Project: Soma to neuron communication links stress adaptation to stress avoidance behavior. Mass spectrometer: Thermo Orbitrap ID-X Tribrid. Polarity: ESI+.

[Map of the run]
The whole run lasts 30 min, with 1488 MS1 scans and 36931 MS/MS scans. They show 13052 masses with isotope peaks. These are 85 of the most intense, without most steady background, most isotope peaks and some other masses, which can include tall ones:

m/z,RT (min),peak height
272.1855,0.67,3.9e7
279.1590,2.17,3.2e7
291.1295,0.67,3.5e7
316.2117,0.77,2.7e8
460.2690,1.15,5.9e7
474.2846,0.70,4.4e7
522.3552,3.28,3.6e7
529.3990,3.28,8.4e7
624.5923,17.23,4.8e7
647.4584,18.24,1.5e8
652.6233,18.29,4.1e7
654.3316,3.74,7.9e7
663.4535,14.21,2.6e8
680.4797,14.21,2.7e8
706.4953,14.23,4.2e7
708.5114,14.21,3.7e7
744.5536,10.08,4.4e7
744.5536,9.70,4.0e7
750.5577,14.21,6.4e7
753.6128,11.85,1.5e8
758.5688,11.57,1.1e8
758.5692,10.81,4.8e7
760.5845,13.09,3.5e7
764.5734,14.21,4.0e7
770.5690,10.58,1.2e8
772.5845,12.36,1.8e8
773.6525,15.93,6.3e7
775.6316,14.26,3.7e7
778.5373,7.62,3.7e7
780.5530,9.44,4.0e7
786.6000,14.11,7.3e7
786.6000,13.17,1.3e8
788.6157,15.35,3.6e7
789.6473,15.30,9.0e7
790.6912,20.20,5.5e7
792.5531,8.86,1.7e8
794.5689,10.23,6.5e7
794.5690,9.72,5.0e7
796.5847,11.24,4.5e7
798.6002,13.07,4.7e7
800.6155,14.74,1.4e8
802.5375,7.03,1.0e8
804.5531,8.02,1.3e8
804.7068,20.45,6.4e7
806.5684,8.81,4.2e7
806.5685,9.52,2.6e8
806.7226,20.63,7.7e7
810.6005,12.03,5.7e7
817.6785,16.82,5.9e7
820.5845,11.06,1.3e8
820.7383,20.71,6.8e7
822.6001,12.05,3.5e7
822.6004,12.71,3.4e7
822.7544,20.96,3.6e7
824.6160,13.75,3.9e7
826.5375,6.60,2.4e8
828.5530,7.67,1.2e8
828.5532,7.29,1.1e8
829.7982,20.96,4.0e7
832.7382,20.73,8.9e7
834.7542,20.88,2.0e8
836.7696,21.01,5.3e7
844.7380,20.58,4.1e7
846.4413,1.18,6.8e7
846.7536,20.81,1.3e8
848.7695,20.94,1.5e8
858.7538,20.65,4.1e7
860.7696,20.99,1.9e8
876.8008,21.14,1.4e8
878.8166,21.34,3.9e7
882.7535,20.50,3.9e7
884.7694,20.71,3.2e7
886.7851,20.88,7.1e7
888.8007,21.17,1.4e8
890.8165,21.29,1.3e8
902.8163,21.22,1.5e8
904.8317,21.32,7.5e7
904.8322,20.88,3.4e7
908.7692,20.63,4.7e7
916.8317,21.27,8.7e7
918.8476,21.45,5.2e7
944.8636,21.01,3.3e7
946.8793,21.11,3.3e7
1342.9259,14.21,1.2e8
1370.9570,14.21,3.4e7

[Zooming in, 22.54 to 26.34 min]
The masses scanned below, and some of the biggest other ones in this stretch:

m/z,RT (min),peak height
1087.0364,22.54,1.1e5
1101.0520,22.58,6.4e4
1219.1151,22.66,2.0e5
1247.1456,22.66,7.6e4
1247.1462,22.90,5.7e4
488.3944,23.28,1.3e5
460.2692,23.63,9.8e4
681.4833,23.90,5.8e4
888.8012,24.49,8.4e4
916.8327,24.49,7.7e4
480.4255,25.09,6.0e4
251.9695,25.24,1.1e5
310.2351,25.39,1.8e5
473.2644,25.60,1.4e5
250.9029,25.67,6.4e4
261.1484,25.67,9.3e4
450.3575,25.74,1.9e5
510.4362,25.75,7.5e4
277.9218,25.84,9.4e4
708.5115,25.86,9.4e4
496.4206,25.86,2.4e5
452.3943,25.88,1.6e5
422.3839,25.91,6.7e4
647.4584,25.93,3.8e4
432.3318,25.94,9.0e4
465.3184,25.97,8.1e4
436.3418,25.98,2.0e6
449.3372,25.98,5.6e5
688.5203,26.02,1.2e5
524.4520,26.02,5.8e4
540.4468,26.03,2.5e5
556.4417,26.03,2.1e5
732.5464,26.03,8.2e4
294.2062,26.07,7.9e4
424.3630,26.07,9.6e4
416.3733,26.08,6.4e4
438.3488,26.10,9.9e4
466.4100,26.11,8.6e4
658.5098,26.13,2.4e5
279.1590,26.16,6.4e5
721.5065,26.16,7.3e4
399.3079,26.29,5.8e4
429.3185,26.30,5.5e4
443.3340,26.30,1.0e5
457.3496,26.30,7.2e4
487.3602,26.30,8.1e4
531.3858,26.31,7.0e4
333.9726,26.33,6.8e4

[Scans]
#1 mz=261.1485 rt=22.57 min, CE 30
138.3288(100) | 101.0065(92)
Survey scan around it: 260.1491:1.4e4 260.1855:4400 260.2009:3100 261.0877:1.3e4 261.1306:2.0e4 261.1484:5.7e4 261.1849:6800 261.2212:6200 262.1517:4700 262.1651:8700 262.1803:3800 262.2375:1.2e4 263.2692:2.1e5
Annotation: Best ion formula, uncertain: C16H21O3+. This ion alone may not settle the call. Much of the strong signal is not assigned to this ion.

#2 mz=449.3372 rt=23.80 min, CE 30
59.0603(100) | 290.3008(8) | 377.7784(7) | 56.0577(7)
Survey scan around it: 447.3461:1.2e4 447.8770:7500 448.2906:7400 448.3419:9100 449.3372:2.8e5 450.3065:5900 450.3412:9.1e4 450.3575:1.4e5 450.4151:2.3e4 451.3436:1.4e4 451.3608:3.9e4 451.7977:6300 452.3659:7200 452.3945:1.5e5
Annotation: Best ion formula, uncertain: C26H45N2O4+. A better scan would help confirm this.
Fragment ions: 59.0603 = C2H7N2+

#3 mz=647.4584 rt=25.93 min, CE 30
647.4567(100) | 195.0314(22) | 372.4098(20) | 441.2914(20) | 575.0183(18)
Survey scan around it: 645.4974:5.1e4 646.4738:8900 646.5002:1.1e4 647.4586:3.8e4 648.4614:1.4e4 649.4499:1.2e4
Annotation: Best ion formula, uncertain: C42H64O3P+.

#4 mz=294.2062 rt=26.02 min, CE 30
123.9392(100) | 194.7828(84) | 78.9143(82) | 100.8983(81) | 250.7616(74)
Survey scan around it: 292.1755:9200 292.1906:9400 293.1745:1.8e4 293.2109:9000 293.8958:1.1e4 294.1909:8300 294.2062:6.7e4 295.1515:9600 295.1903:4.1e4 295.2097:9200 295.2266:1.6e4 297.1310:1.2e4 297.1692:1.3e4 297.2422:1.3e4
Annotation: Best ion formula, uncertain: C17H28NO3+. A better scan would help confirm this. Much of the strong signal is not assigned to this ion.

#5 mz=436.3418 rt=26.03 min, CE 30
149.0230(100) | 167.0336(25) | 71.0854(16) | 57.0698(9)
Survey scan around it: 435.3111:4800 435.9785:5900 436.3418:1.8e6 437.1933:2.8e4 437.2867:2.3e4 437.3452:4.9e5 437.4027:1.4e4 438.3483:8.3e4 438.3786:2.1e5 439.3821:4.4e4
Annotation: Likely formula C26H42O4 ([M+NH4]+, ion C26H46NO4+).
Ranked candidates for C26H42O4 [M+NH4]+: 0.11 Dinonyl phthalate, CCCCCCCCCOC(=O)c1ccccc1C(=O)OCCCCCCCCC | 0.05 Octyl decyl phthalate, CCCCCCCCCCOC(=O)c1ccccc1C(=O)OCCCCCCCC | 0.04 1-O-heptyl 2-O-undecyl benzene-1,2-dicarboxylate, CCCCCCCCCCCOC(=O)c1ccccc1C(=O)OCCCCCCC | 0.03 bis(2-ethylheptyl) benzene-1,2-dicarboxylate, CCCCCC(CC)COC(=O)c1ccccc1C(=O)OCC(CC)CCCCC | 0.77 not listed
Fragment ions: 57.0698 = C4H9+ | 71.0854 = C5H11+ | 149.0230 = C8H5O3+ | 167.0336 = C8H7O4+

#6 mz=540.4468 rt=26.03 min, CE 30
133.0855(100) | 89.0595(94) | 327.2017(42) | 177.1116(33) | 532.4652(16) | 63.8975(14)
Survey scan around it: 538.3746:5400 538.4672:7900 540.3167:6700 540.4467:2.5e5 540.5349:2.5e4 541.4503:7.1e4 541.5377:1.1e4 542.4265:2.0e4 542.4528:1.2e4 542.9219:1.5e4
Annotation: Tentatively CCCCCCCCCCCCCCOCCOCCOCCOCCOCCOCCOCCO or a related isomer (C28H58O8, [M+NH4]+).

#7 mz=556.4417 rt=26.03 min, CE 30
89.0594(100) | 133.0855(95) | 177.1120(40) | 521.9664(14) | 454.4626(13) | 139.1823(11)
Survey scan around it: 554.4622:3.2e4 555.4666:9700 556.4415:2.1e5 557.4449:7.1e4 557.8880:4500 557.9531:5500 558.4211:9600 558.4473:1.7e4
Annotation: Tentatively Octaethylene glycol monododecyl ether, CCCCCCCCCCCCOCCOCCOCCOCCOCCOCCOCCOCCO or a related isomer (C28H58O9, [M+NH4]+).
Fragment ions: 89.0594 = C4H9O2+ | 133.0855 = C6H13O3+ | 177.1120 = C8H17O4+

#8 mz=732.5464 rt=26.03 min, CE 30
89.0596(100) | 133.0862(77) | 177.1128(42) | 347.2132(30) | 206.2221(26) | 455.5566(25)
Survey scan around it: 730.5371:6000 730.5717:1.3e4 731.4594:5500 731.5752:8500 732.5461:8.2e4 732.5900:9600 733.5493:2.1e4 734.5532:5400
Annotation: Tentatively CCCCCCCCCCCCOCCOCCOCCOCCOCCOCCOCCOCCOCCOCCOCCOCCO or a related isomer (C36H74O13, [M+NH4]+). A better scan would help confirm this.
Ranked candidates for C36H74O13 [M+NH4]+: 0.27 CCCCCCCCCCCCOCCOCCOCCOCCOCCOCCOCCOCCOCCOCCOCCOCCO | 0.73 not listed
Fragment ions: 89.0596 = C4H9O2+ | 133.0862 = C6H13O3+

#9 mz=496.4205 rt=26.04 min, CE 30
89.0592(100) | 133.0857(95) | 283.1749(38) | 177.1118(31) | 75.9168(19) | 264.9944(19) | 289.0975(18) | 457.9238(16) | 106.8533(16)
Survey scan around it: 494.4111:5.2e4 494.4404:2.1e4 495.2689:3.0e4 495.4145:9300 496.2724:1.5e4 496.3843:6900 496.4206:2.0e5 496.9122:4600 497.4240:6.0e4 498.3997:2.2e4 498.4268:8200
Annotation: Likely formula C26H54O7 ([M+NH4]+, ion C26H58NO7+).
Fragment ions: 283.1749 = C12H27O7+

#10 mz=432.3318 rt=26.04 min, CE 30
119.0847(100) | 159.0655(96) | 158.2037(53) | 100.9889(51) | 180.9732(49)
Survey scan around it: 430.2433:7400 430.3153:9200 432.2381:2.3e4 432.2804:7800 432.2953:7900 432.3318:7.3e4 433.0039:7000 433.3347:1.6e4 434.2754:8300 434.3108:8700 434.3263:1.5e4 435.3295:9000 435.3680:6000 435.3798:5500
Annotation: Best ion formula, uncertain: C23H46NO6+.
Fragment ions: 119.0847 = C9H11+ | 159.0655 = C7H11O4+

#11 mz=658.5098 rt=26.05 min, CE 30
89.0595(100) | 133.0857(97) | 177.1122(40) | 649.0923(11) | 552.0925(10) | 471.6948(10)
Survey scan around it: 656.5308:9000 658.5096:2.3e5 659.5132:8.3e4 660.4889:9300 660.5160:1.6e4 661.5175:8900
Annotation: Likely formula C33H68O11 ([M+NH4]+, ion C33H72NO11+).
Ranked candidates for C33H68O11 [M+NH4]+: 0.23 C13-Alcohol-10-ethoxylate, CCCCCCCCCCCCCOCCOCCOCCOCCOCCOCCOCCOCCOCCOCCO | 0.20 CCCCCCCCCCCC(C)OCCOCCOCCOCCOCCOCCOCCOCCOCCOCCO | 0.05 CC(C)CCCCCCCCCCOCCOCCOCCOCCOCCOCCOCCOCCOCCOCCO | 0.52 not listed
Fragment ions: 89.0595 = C4H9O2+ | 133.0857 = C6H13O3+ | 177.1122 = C8H17O4+

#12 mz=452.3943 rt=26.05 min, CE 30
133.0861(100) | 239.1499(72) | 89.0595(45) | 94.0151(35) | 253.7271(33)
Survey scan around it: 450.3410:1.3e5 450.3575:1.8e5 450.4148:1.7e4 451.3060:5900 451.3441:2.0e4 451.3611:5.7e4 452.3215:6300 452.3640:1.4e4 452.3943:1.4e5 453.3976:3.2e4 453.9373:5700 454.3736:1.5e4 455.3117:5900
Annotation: Likely formula C24H50O6 ([M+NH4]+, ion C24H54NO6+).
Ranked candidates for C24H50O6 [M+NH4]+: 0.26 CCCCCCCCCCCCCCOCCOCCOCCOCCOCCO | 0.74 not listed

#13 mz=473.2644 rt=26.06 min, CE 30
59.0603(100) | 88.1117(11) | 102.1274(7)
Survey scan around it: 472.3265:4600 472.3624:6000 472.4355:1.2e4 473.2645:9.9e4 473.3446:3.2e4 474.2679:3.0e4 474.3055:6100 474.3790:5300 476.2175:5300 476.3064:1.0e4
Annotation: Candidate ion formulas, none certain: C26H37N2O6+, score 0.63. Under C26H37N2O6+: fragment formulas: 102.1274 C6H16N+, 88.1117 C5H14N+, 59.0603 C2H7N2+.

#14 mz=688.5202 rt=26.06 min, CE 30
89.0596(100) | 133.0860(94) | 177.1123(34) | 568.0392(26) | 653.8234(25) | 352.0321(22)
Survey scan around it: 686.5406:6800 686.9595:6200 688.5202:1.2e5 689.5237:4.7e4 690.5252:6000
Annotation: Tentatively CCCCCCCCCCCCOCCOCCOCCOCCOCCOCCOCCOCCOCCOCCOCCO or a related isomer (C34H70O12, [M+NH4]+).
Fragment ions: 89.0596 = C4H9O2+ | 133.0860 = C6H13O3+ | 177.1123 = C8H17O4+

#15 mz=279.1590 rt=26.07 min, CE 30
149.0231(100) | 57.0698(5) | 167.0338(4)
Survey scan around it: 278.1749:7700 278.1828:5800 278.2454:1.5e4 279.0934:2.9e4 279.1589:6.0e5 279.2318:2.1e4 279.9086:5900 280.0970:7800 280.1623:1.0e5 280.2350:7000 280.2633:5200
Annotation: Tentatively MEHP, CCCCC(CC)COC(=O)c1ccccc1C(=O)O (C16H22O4, [M+H]+).
Ranked candidates for C16H22O4 [M+H]+: 0.66 MEHP, CCCCC(CC)COC(=O)c1ccccc1C(=O)O | 0.04 Octyl hydrogen phthalate, CCCCCCCCOC(=O)c1ccccc1C(=O)O | 0.30 not listed
Fragment ions: 57.0698 = C4H9+ | 149.0231 = C8H5O3+ | 167.0338 = C8H7O4+

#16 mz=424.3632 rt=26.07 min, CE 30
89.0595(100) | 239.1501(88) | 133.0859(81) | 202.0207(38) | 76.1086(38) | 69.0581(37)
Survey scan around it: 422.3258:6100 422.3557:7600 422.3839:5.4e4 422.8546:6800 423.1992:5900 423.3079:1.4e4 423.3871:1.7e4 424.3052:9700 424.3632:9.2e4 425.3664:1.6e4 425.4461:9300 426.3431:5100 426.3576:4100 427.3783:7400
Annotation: Best ion formula, uncertain: C22H50NO6+. A better scan would help confirm this.

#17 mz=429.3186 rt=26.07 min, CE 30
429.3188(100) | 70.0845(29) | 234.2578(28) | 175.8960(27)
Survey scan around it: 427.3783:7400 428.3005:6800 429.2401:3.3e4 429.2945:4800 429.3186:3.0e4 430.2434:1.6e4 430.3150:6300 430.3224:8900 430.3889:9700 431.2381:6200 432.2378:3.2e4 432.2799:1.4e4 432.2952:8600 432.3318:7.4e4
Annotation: Best ion formula, uncertain: C22H46NaO6+. This ion alone may not settle the call. The spectrum may be mixed.

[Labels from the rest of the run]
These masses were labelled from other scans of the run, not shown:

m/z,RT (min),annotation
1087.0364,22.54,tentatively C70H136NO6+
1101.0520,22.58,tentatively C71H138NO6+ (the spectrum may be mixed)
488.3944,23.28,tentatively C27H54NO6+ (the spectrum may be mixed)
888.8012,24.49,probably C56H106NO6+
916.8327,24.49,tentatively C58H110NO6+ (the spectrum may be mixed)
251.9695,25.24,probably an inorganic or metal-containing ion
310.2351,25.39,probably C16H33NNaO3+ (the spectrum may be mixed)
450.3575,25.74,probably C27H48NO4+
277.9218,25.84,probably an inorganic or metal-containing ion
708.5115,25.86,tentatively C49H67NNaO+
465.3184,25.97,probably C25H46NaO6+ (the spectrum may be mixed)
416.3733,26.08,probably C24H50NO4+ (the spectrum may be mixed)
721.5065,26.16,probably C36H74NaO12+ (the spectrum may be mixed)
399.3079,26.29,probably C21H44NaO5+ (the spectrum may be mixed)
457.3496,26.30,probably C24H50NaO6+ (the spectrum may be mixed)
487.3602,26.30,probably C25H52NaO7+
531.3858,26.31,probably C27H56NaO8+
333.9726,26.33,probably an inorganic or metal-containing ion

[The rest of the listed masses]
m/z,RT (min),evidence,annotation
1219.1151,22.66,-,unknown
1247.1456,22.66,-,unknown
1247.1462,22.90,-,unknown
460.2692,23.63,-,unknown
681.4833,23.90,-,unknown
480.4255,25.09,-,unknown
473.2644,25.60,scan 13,unknown
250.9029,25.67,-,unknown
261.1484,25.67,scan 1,tentatively C16H21O3+ (the spectrum may be mixed)
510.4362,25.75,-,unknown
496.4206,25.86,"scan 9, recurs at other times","probably C26H54O7 [M+NH4]+ (perhaps background, or a peak's tail)"
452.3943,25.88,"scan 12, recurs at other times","probably C24H50O6 [M+NH4]+ (perhaps background, or a peak's tail)"
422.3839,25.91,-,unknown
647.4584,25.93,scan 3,tentatively C42H64O3P+
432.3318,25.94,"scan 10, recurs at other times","tentatively C23H46NO6+ (perhaps background, or a peak's tail)"
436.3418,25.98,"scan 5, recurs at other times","probably C26H42O4 [M+NH4]+ (perhaps background, or a peak's tail)"
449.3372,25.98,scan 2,tentatively C26H45N2O4+
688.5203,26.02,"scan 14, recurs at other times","tentatively CCCCCCCCCCCCOCCOCCOCCOCCOCCOCCOCCOCCOCCOCCOCCO or an isomer, C34H70O12 [M+NH4]+, usually a lab contaminant (perhaps background, or a peak's tail)"
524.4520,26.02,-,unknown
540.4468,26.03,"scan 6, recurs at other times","tentatively CCCCCCCCCCCCCCOCCOCCOCCOCCOCCOCCOCCO or an isomer, C28H58O8 [M+NH4]+, usually a lab contaminant (perhaps background, or a peak's tail)"
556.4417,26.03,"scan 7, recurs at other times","tentatively Octaethylene glycol monododecyl ether or an isomer, C28H58O9 [M+NH4]+, usually a lab contaminant (perhaps background, or a peak's tail)"
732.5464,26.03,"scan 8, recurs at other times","tentatively CCCCCCCCCCCCOCCOCCOCCOCCOCCOCCOCCOCCOCCOCCOCCOCCO or an isomer, C36H74O13 [M+NH4]+, usually a lab contaminant (perhaps background, or a peak's tail)"
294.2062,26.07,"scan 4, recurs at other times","tentatively C17H28NO3+ (the spectrum may be mixed) (perhaps background, or a peak's tail)"
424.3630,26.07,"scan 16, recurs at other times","tentatively C22H50NO6+ (perhaps background, or a peak's tail)"
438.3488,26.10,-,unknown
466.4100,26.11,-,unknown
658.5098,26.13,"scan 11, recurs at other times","probably C33H68O11 [M+NH4]+ (perhaps background, or a peak's tail)"
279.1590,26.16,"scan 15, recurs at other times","tentatively MEHP, C16H22O4 [M+H]+, usually a lab contaminant (perhaps background, or a peak's tail)"
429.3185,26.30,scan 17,tentatively C22H46NaO6+ (the spectrum may be mixed)
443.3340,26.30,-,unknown